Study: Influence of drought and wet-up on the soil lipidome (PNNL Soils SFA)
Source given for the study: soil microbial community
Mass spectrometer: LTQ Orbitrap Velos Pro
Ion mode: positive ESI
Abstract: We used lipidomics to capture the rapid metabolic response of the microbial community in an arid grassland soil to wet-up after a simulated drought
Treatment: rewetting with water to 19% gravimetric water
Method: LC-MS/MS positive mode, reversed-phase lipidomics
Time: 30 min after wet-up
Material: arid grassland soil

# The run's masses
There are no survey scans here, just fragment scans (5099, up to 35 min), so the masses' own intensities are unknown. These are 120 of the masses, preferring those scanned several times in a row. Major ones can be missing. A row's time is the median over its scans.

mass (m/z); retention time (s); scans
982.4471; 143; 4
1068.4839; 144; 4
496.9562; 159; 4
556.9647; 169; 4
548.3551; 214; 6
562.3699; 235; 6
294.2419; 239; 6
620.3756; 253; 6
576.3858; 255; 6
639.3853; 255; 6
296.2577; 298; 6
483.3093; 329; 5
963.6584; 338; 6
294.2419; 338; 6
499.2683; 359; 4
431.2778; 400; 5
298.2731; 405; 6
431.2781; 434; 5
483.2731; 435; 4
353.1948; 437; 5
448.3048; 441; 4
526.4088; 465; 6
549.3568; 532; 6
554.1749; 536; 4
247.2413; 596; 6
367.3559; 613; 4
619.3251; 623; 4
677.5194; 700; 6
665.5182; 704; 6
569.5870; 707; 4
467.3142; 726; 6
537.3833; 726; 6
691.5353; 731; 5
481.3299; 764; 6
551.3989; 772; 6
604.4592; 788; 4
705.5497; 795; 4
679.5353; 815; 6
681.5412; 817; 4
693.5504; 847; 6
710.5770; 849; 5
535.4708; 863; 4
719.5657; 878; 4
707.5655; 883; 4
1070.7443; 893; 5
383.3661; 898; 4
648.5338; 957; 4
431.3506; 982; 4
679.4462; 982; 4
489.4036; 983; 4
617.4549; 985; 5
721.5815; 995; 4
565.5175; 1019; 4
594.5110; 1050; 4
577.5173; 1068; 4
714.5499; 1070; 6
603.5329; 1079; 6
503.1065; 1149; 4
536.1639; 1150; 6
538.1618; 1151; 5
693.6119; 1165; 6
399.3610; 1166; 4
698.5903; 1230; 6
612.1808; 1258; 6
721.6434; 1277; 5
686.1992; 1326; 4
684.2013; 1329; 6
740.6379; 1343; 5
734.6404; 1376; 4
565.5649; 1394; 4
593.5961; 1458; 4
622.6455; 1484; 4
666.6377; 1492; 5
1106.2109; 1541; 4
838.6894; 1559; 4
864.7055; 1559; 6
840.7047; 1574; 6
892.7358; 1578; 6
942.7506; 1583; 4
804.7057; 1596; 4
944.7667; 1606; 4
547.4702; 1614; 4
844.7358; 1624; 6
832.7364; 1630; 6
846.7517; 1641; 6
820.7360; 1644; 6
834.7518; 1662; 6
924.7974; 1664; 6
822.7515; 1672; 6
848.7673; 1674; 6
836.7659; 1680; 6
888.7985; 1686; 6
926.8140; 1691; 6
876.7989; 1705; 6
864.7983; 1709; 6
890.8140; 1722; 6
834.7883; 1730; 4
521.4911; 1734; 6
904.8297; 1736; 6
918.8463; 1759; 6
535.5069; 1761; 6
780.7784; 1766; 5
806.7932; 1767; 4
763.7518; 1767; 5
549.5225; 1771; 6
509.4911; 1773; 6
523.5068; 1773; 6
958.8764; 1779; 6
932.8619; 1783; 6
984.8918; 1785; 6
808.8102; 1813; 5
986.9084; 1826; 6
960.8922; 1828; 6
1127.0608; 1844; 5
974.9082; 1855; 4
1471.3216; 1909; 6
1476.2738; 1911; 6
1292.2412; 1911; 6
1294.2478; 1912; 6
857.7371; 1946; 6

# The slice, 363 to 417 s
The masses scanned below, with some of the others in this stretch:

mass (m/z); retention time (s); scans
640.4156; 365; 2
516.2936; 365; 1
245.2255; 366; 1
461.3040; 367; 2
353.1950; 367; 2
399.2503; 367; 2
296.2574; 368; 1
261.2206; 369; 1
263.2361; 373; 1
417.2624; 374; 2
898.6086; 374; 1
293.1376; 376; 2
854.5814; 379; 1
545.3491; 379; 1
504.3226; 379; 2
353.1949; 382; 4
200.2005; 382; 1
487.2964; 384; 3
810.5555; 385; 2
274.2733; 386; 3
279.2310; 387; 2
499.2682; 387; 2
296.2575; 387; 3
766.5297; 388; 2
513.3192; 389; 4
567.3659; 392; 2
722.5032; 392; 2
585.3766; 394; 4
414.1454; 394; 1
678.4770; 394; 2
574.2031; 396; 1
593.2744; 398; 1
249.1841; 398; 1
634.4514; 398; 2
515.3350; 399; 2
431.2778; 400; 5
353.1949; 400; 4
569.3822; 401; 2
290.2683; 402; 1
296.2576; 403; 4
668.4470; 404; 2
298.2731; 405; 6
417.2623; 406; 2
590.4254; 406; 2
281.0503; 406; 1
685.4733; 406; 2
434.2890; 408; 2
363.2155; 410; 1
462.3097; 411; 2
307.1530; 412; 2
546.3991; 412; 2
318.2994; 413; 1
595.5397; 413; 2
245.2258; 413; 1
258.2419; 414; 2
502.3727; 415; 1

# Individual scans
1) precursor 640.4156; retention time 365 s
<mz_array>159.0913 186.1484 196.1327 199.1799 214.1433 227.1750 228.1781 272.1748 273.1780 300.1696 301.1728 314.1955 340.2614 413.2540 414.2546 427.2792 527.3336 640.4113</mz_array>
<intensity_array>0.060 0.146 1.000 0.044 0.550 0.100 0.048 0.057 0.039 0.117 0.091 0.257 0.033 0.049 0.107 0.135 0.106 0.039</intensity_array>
C33H57N3O9, [M+H]+: Enniatin B or an isomer (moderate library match). CC(C)C1OC(=O)C(C(C)C)N(C)C(=O)C(C(C)C)OC(=O)C(C(C)C)N(C)C(=O)C(C(C)C)OC(=O)C(C(C)C)N(C)C1=O. (Peptidomimetics).
Peak assignments: 186.1484: C10H20NO2+; 196.1327: C11H18NO2+; 214.1433: C11H20NO3+; 314.1955: C16H28NO5+; 427.2792: C22H39N2O6+; 640.4113: C33H58N3O9+ precursor

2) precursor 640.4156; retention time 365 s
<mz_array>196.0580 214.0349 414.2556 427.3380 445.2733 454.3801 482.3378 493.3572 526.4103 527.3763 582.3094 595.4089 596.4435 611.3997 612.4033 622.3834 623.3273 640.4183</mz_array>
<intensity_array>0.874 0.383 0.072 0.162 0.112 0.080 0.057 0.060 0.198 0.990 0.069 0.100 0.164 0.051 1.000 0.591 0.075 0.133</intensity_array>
Composition C33H58N3O9+; not identified further. (p = 0.98). Likely class: Peptidomimetics. This scan alone may not settle the call.
Peak assignments: 214.0349: C8H8NO6+; 526.4103: C30H56NO6+; 622.3834: C33H54N2O9+•; 640.4183: C33H58N3O9+ precursor

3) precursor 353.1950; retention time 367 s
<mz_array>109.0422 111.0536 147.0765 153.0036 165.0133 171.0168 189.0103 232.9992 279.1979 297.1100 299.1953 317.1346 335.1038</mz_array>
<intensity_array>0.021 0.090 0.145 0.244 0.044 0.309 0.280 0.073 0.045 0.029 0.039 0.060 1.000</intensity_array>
Composition C19H29O6+; not identified further. This scan alone may not settle the call. Much of the strong signal is not assigned to this ion.

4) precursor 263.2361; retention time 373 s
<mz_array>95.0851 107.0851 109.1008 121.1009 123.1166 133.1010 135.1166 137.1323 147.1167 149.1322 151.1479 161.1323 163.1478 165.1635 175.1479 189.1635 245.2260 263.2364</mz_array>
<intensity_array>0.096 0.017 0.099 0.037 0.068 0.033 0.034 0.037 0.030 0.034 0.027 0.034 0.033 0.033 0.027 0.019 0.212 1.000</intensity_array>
Composition C18H31O+; not identified further. (p = 1.00).
Peak assignments: 95.0851: C7H11+; 107.0851: C8H11+; 109.1008: C8H13+; 121.1009: C9H13+; 123.1166: C9H15+; 133.1010: C10H13+; 135.1166: C10H15+; 137.1323: C10H17+; 147.1167: C11H15+; 149.1322: C11H17+; 151.1479: C11H19+; 161.1323: C12H17+; 163.1478: C12H19+; 165.1635: C12H21+ (C6H10O lost); 175.1479: C13H19+ (C5H12O lost); 189.1635: C14H21+ (C4H10O lost); 245.2260: C18H29+ (H2O lost); 263.2364: C18H31O+ precursor

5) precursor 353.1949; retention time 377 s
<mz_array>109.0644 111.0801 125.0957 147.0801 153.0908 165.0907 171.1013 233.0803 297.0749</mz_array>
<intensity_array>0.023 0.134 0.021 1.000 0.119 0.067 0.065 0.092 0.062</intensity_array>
Likely formula C19H28O6 ([M+H]+, ion C19H29O6+). (p = 0.97).
Peak assignments: 111.0801: C7H11O+; 147.0801: C10H11O+; 153.0908: C9H13O2+; 165.0907: C10H13O2+; 171.1013: C9H15O3+

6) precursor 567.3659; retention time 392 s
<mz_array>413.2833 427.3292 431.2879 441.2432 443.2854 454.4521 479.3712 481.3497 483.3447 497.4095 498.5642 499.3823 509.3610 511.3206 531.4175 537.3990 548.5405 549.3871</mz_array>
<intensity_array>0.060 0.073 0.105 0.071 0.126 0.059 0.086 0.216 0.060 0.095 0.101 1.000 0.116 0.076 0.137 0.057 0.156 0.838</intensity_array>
Composition C35H51O6+; not identified further. This scan alone may not settle the call.

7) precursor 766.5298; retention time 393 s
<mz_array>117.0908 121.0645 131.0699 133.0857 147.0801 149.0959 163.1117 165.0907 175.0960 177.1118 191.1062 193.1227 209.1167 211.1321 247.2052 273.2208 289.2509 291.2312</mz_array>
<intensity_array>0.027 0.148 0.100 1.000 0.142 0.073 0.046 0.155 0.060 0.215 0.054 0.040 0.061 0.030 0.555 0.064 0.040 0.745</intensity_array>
[M+NH4]+ of C39H72O13; a weak lead is CCCCCCCCCc1ccc(OCCOCCOCCOCCOCCOCCOCCOCCOCCOCCOCCOCCO)cc1 or something close to it. (p = 0.53). Likely class: Phenol ethers.
Candidates for C39H72O13 [M+NH4]+, with the chance of each: CCCCCCCCCc1ccc(OCCOCCOCCOCCOCCOCCOCCOCCOCCOCCOCCOCCO)cc1: 0.36; CCC(C)CCC(CC)c1ccc(OCCOCCOCCOCCOCCOCCOCCOCCOCCOCCOCCOCCO)cc1: 0.04; CCCCCCC(C)(C)c1ccc(OCCOCCOCCOCCOCCOCCOCCOCCOCCOCCOCCOCCO)cc1: 0.03; not listed: 0.57
Peak assignments: 121.0645: C8H9O+; 131.0699: C6H11O3+; 133.0857: C6H13O3+; 147.0801: C10H11O+; 149.0959: C10H13O+; 163.1117: C11H15O+; 165.0907: C10H13O2+; 175.0960: C8H15O4+; 177.1118: C8H17O4+; 191.1062: C12H15O2+; 209.1167: C12H17O3+; 247.2052: C17H27O+; 273.2208: C19H29O+; 289.2509: C20H33O+; 291.2312: C19H31O2+

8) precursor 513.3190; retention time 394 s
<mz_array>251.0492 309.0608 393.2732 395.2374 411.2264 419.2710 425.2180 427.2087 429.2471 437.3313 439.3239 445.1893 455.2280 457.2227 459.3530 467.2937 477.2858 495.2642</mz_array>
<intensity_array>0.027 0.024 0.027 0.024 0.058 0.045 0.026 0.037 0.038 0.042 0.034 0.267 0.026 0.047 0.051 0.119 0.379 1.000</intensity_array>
Composition C31H45O6+; not identified further. This scan alone may not settle the call. Much of the strong signal is not assigned to this ion.

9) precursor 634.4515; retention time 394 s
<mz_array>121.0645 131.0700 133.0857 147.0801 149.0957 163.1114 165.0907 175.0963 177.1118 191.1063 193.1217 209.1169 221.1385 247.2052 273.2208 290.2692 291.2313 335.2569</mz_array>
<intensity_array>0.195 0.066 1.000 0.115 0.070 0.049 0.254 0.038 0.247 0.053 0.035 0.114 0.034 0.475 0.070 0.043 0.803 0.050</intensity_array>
Tentatively Nonoxynol-9, CCCCCCCCCc1ccc(OCCOCCOCCOCCOCCOCCOCCOCCOCCO)cc1 (C33H60O10, [M+NH4]+). (p = 0.52).
Candidates for C33H60O10 [M+NH4]+, with the chance of each: Nonoxynol-9, CCCCCCCCCc1ccc(OCCOCCOCCOCCOCCOCCOCCOCCOCCO)cc1: 0.52; CCC(C)CCC(CC)c1ccc(OCCOCCOCCOCCOCCOCCOCCOCCOCCO)cc1: 0.07; CCC(C)CC(C)(CC)c1ccc(OCCOCCOCCOCCOCCOCCOCCOCCOCCO)cc1: 0.06; CCCCCCC(C)(C)c1ccc(OCCOCCOCCOCCOCCOCCOCCOCCOCCO)cc1: 0.05; not listed: 0.30
Peak assignments: 121.0645: C8H9O+; 131.0700: C6H11O3+; 133.0857: C6H13O3+; 147.0801: C10H11O+; 149.0957: C10H13O+; 163.1114: C11H15O+; 165.0907: C10H13O2+; 177.1118: C8H17O4+; 191.1063: C12H15O2+; 209.1169: C12H17O3+; 247.2052: C17H27O+; 273.2208: C19H29O+; 290.2692: C16H36NO3+; 291.2313: C19H31O2+; 335.2569: C21H35O3+

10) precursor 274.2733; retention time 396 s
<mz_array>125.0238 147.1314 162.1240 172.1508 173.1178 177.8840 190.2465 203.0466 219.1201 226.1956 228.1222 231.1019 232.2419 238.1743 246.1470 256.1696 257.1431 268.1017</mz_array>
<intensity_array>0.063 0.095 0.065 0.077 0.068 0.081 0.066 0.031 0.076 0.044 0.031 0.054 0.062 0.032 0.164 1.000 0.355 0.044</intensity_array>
Ion formula probably C16H36NO2+. Much of the strong signal is not assigned to this ion.

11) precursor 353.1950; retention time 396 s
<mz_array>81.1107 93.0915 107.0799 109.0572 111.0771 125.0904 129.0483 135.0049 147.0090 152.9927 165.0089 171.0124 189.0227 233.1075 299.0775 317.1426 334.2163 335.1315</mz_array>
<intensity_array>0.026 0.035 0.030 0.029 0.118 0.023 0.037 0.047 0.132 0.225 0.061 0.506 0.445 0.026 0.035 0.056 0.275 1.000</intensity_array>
Composition C19H29O6+; not identified further. This scan alone may not settle the call. Much of the strong signal is not assigned to this ion.

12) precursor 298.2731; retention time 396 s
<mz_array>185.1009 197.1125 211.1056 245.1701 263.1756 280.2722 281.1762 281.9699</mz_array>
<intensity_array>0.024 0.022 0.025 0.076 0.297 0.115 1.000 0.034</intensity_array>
Ion formula probably C18H36NO2+. This scan alone may not settle the call. Much of the strong signal is not assigned to this ion.

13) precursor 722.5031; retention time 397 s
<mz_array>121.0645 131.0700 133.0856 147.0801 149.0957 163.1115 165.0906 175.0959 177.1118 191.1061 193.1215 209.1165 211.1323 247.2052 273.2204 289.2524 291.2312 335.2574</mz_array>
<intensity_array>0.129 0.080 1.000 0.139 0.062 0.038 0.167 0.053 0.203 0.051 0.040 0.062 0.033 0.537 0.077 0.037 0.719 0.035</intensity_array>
[M+NH4]+ of C37H68O12; a weak lead is CCCCCCCCCc1ccc(OCCOCCOCCOCCOCCOCCOCCOCCOCCOCCOCCO)cc1 or something close to it. (p = 0.53). Likely class: Phenol ethers.
Candidates for C37H68O12 [M+NH4]+, with the chance of each: CCCCCCCCCc1ccc(OCCOCCOCCOCCOCCOCCOCCOCCOCCOCCOCCO)cc1: 0.39; CCCCCCC(C)(C)c1ccc(OCCOCCOCCOCCOCCOCCOCCOCCOCCOCCOCCO)cc1: 0.05; CCC(C)CCC(CC)c1ccc(OCCOCCOCCOCCOCCOCCOCCOCCOCCOCCOCCO)cc1: 0.05; CCCCCC(C)(CC)c1ccc(OCCOCCOCCOCCOCCOCCOCCOCCOCCOCCOCCO)cc1: 0.04; not listed: 0.47
Peak assignments: 121.0645: C8H9O+; 131.0700: C6H11O3+; 133.0856: C6H13O3+; 147.0801: C10H11O+; 149.0957: C10H13O+; 165.0906: C10H13O2+; 175.0959: C8H15O4+; 177.1118: C8H17O4+; 191.1061: C12H15O2+; 193.1215: C12H17O2+; 209.1165: C12H17O3+; 247.2052: C17H27O+; 273.2204: C19H29O+; 291.2312: C19H31O2+

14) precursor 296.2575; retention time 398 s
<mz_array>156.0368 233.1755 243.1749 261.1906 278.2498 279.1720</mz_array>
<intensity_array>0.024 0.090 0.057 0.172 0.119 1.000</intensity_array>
Composition C18H34NO2+; not identified further. This scan alone may not settle the call. Much of the strong signal is not assigned to this ion.

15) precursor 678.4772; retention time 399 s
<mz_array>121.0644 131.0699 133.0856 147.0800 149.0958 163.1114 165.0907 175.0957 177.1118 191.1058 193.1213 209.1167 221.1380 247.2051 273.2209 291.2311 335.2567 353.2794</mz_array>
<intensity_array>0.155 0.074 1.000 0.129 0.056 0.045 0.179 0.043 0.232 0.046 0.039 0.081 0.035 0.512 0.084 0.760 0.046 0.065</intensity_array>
[M+NH4]+ of C35H64O11; a weak lead is CCCCCCCCCc1ccc(OCCOCCOCCOCCOCCOCCOCCOCCOCCOCCO)cc1 or something close to it. (p = 0.53).
Candidates for C35H64O11 [M+NH4]+, with the chance of each: CCCCCCCCCc1ccc(OCCOCCOCCOCCOCCOCCOCCOCCOCCOCCO)cc1: 0.34; CC(C)CC(C)CC(C)c1ccc(OCCOCCOCCOCCOCCOCCOCCOCCOCCOCCO)cc1: 0.06; CCC(C)CCC(CC)c1ccc(OCCOCCOCCOCCOCCOCCOCCOCCOCCOCCO)cc1: 0.06; CCCCCCC(C)(C)c1ccc(OCCOCCOCCOCCOCCOCCOCCOCCOCCOCCO)cc1: 0.04; CC(C)CCCCCCc1ccc(OCCOCCOCCOCCOCCOCCOCCOCCOCCOCCO)cc1: 0.03; not listed: 0.47
Peak assignments: 121.0644: C8H9O+; 131.0699: C6H11O3+; 133.0856: C6H13O3+; 147.0800: C10H11O+; 149.0958: C10H13O+; 163.1114: C11H15O+; 165.0907: C10H13O2+; 175.0957: C8H15O4+; 177.1118: C8H17O4+; 191.1058: C12H15O2+; 209.1167: C12H17O3+; 247.2051: C17H27O+; 273.2209: C19H29O+; 291.2311: C19H31O2+; 335.2567: C21H35O3+

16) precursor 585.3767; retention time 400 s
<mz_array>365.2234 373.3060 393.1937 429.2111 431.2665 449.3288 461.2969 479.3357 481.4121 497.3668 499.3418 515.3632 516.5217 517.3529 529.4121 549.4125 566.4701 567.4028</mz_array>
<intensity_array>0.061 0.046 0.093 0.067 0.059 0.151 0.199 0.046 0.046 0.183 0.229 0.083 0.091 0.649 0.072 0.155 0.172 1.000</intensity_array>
Composition C35H53O7+; not identified further. This scan alone may not settle the call. Much of the strong signal is not assigned to this ion.

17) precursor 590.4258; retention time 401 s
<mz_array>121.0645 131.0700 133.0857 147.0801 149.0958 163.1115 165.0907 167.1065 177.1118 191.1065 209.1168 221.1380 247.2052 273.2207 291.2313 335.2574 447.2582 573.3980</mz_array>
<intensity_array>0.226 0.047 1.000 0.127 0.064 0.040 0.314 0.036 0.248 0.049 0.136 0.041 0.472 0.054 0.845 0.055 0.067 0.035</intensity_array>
[M+NH4]+ of C31H56O9; a weak lead is CCCCCCCCCc1ccc(OCCOCCOCCOCCOCCOCCOCCOCCO)cc1 or something close to it. (p = 0.52).
Candidates for C31H56O9 [M+NH4]+, with the chance of each: CCCCCCCCCc1ccc(OCCOCCOCCOCCOCCOCCOCCOCCO)cc1: 0.32; CCCCCCC(C)(C)c1ccc(OCCOCCOCCOCCOCCOCCOCCOCCO)cc1: 0.06; CCC(C)CCC(CC)c1ccc(OCCOCCOCCOCCOCCOCCOCCOCCO)cc1: 0.04; CCCCC(CCCC)c1ccc(OCCOCCOCCOCCOCCOCCOCCOCCO)cc1: 0.04; CCCCCC(C)(CC)c1ccc(OCCOCCOCCOCCOCCOCCOCCOCCO)cc1: 0.03; not listed: 0.51
Peak assignments: 121.0645: C8H9O+; 131.0700: C6H11O3+; 147.0801: C10H11O+; 149.0958: C10H13O+; 165.0907: C10H13O2+; 191.1065: C12H15O2+; 209.1168: C12H17O3+; 247.2052: C17H27O+; 273.2207: C19H29O+; 291.2313: C19H31O2+; 447.2582: C22H39O9+

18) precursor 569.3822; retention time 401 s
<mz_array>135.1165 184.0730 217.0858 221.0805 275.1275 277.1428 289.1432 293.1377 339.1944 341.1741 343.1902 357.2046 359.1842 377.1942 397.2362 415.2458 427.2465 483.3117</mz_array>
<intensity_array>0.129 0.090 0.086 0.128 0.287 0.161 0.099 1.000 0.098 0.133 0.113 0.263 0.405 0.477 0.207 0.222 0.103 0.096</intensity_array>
Likely formula C35H52O6 ([M+H]+, ion C35H53O6+). (p = 0.94).
Peak assignments: 135.1165: C10H15+; 217.0858: C13H13O3+; 221.0805: C12H13O4+; 275.1275: C16H19O4+; 277.1428: C16H21O4+; 289.1432: C17H21O4+; 293.1377: C16H21O5+; 339.1944: C22H27O3+; 341.1741: C21H25O4+; 343.1902: C21H27O4+; 357.2046: C22H29O4+; 359.1842: C21H27O5+; 377.1942: C21H29O6+; 397.2362: C25H33O4+; 415.2458: C25H35O5+; 427.2465: C26H35O5+

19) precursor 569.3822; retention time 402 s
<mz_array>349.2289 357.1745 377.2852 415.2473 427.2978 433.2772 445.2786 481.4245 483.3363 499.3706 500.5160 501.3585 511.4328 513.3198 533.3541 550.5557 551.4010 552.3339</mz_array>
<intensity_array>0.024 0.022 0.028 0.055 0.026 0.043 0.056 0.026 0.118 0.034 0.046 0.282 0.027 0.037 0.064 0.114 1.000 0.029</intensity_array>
Composition C35H53O6+; not identified further. This scan alone may not settle the call. Much of the strong signal is not assigned to this ion.

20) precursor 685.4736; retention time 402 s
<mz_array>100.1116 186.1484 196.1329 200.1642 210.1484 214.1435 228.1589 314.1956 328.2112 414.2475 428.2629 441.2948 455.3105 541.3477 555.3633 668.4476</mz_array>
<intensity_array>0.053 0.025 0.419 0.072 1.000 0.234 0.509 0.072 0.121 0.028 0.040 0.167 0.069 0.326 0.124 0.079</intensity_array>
Likely formula C35H61N3O9 ([M+NH4]+, ion C35H65N4O9+). (p = 0.98). Likely class: Peptidomimetics.
Candidates for C35H61N3O9 [M+NH4]+, with the chance of each: Enniatin A1, CCC(C)C1C(=O)OC(C(C)C)C(=O)N(C)C(C(C)CC)C(=O)OC(C(C)C)C(=O)N(C)C(C(C)C)C(=O)OC(C(C)C)C(=O)N1C: 0.10; CCC(C)C1C(=O)OC(C(C)C)C(=O)N(C)C(CC(C)C)C(=O)OC(C(C)C)C(=O)N(C)C(C(C)C)C(=O)OC(C(C)C)C(=O)N1C: 0.03; not listed: 0.87
Peak assignments: 100.1116: C6H14N+; 196.1329: C11H18NO2+; 200.1642: C11H22NO2+; 210.1484: C12H20NO2+; 214.1435: C11H20NO3+; 228.1589: C12H22NO3+; 314.1956: C16H28NO5+; 328.2112: C17H30NO5+; 428.2629: C22H38NO7+; 441.2948: C23H41N2O6+; 455.3105: C24H43N2O6+; 541.3477: C28H49N2O8+; 555.3633: C29H51N2O8+; 668.4476: C35H62N3O9+ (NH3 lost)

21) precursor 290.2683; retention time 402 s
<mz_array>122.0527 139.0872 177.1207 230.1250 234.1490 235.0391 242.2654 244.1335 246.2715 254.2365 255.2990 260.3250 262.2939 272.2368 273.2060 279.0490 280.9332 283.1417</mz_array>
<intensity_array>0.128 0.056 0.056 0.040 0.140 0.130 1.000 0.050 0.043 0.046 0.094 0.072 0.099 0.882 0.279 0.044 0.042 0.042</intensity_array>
Composition C16H36NO3+; not identified further. This scan alone may not settle the call. Much of the strong signal is not assigned to this ion.

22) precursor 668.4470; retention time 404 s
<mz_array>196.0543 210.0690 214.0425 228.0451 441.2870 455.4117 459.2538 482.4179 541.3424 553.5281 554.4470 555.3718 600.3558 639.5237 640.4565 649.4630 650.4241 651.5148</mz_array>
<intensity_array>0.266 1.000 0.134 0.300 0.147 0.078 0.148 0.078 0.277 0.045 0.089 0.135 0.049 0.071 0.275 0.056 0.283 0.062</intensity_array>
Elutes with scan 20, and the two masses fit one molecule, C35H61N3O9, as [M+NH4]+ there and [M+H]+ here. The ion is then C35H62N3O9+.

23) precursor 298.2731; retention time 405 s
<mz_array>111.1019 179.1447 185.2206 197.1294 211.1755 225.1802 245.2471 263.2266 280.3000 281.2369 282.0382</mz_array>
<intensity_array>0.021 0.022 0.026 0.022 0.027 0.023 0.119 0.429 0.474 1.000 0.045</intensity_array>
Ion formula probably C18H36NO2+. This scan alone may not settle the call.

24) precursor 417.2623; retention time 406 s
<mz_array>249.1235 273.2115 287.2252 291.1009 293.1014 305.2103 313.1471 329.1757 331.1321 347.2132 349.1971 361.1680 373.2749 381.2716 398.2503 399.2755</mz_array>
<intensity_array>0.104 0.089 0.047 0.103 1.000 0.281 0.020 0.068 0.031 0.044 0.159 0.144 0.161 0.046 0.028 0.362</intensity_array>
Ion formula probably C25H37O5+. This scan alone may not settle the call. Much of the strong signal is not assigned to this ion.

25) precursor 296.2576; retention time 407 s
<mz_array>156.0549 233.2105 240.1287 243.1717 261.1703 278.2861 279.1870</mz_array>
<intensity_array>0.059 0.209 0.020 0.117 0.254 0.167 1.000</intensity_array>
Composition C18H34NO2+; not identified further. This scan alone may not settle the call. Much of the strong signal is not assigned to this ion.

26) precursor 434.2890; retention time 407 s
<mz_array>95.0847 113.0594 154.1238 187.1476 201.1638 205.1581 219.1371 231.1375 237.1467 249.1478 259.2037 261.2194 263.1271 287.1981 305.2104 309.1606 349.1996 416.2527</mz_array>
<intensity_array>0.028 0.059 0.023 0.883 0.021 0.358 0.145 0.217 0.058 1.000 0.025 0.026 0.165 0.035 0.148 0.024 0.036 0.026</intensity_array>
Ion formula probably C25H40NO5+. (p = 0.72).
Peak assignments: 113.0594: C6H9O2+; 187.1476: C14H19+; 205.1581: C14H21O+; 219.1371: C14H19O2+; 231.1375: C15H19O2+; 249.1478: C15H21O3+; 263.1271: C15H19O4+; 305.2104: C19H29O3+

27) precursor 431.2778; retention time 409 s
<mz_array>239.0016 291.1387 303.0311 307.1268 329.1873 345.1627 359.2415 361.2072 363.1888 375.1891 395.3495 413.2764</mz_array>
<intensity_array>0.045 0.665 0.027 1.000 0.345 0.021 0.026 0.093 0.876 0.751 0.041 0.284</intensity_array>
Composition C26H39O5+; not identified further. This scan alone may not settle the call. Much of the strong signal is not assigned to this ion.

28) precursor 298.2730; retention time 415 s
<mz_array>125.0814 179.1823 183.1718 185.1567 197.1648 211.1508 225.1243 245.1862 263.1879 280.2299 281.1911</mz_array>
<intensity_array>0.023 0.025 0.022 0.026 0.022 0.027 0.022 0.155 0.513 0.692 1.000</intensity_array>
Composition C18H36NO2+; not identified further. This scan alone may not settle the call. Much of the strong signal is not assigned to this ion.

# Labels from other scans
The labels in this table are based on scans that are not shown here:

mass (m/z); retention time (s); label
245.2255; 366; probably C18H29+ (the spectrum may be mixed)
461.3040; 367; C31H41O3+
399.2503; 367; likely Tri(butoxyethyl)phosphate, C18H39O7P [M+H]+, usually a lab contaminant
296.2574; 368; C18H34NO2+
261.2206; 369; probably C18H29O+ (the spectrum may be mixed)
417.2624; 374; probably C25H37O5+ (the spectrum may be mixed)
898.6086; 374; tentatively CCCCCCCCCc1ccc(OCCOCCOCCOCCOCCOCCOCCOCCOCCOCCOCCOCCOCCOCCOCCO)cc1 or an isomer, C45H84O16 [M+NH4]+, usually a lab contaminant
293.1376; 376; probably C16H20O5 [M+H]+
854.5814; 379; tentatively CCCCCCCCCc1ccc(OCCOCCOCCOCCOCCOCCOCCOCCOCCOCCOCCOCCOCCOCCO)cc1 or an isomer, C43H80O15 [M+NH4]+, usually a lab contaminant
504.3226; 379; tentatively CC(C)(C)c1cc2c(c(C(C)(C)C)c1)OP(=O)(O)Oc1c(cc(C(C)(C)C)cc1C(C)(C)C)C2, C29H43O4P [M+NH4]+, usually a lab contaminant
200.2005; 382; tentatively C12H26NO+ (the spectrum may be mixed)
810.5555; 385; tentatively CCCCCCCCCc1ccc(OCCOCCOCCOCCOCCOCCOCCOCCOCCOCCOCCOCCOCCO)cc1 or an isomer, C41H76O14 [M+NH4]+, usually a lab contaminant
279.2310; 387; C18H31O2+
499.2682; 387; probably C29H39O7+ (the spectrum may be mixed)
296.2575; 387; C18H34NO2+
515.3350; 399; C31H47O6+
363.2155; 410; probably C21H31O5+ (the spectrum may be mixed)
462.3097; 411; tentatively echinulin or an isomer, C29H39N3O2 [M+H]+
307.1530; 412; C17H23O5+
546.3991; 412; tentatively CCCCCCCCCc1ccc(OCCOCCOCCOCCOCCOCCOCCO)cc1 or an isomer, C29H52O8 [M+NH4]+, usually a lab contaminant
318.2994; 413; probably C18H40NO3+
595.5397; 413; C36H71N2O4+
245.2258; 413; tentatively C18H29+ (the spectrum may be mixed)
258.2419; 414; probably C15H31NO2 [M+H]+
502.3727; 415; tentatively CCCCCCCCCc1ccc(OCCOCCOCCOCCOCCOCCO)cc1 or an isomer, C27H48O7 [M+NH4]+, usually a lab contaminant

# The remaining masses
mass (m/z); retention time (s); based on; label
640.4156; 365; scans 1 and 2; tentatively Enniatin B or an isomer, C33H57N3O9 [M+H]+
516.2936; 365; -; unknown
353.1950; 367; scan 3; probably C19H29O6+ (the spectrum may be mixed)
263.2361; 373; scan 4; C18H31O+
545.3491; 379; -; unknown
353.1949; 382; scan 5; probably C19H28O6 [M+H]+
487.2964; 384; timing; probably [M+H]+ of the molecule that gives 504.3226 (C29H43O4P), usually a lab contaminant
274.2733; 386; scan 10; tentatively C16H36NO2+ (the spectrum may be mixed)
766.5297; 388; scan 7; tentatively CCCCCCCCCc1ccc(OCCOCCOCCOCCOCCOCCOCCOCCOCCOCCOCCOCCO)cc1 or an isomer, C39H72O13 [M+NH4]+, usually a lab contaminant
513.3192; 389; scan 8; probably C31H45O6+ (the spectrum may be mixed)
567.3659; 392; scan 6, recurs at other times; probably C35H51O6+ (perhaps background, or a peak's tail)
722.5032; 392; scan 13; tentatively CCCCCCCCCc1ccc(OCCOCCOCCOCCOCCOCCOCCOCCOCCOCCOCCO)cc1 or an isomer, C37H68O12 [M+NH4]+, usually a lab contaminant
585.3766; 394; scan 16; probably C35H53O7+ (the spectrum may be mixed)
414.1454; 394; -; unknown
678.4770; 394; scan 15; tentatively CCCCCCCCCc1ccc(OCCOCCOCCOCCOCCOCCOCCOCCOCCOCCO)cc1 or an isomer, C35H64O11 [M+NH4]+, usually a lab contaminant
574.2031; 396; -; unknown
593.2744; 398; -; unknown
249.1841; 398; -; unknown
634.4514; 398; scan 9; tentatively Nonoxynol-9, C33H60O10 [M+NH4]+, usually a lab contaminant
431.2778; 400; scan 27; probably C26H39O5+ (the spectrum may be mixed)
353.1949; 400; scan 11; probably C19H29O6+ (the spectrum may be mixed)
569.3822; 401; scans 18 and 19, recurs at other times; probably C35H52O6 [M+H]+ (perhaps background, or a peak's tail)
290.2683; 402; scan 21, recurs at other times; probably C16H36NO3+ (the spectrum may be mixed) (perhaps background, or a peak's tail)
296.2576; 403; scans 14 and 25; probably C18H34NO2+ (the spectrum may be mixed)
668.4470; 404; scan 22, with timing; probably [M+H]+ of the molecule that gives 685.4733 (C35H61N3O9)
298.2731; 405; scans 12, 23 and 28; tentatively C18H36NO2+ (the spectrum may be mixed)
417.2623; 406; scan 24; tentatively C25H37O5+ (the spectrum may be mixed)
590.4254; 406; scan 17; tentatively CCCCCCCCCc1ccc(OCCOCCOCCOCCOCCOCCOCCOCCO)cc1 or an isomer, C31H56O9 [M+NH4]+, usually a lab contaminant
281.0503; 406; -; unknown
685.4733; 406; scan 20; probably C35H61N3O9 [M+NH4]+
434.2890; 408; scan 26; tentatively C25H40NO5+

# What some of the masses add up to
- At 379 s, 2 masses probably come from one molecule, tentatively CC(C)(C)c1cc2c(c(C(C)(C)C)c1)OP(=O)(O)Oc1c(cc(C(C)(C)C)cc1C(C)(C)C)C2 (C29H43O4P), usually a lab contaminant: 504.3226 [M+NH4]+ and 487.2964 [M+H]+.
- At 406 s, 2 masses probably come from one molecule, C35H61N3O9: 685.4733 [M+NH4]+ and 668.4470 [M+H]+.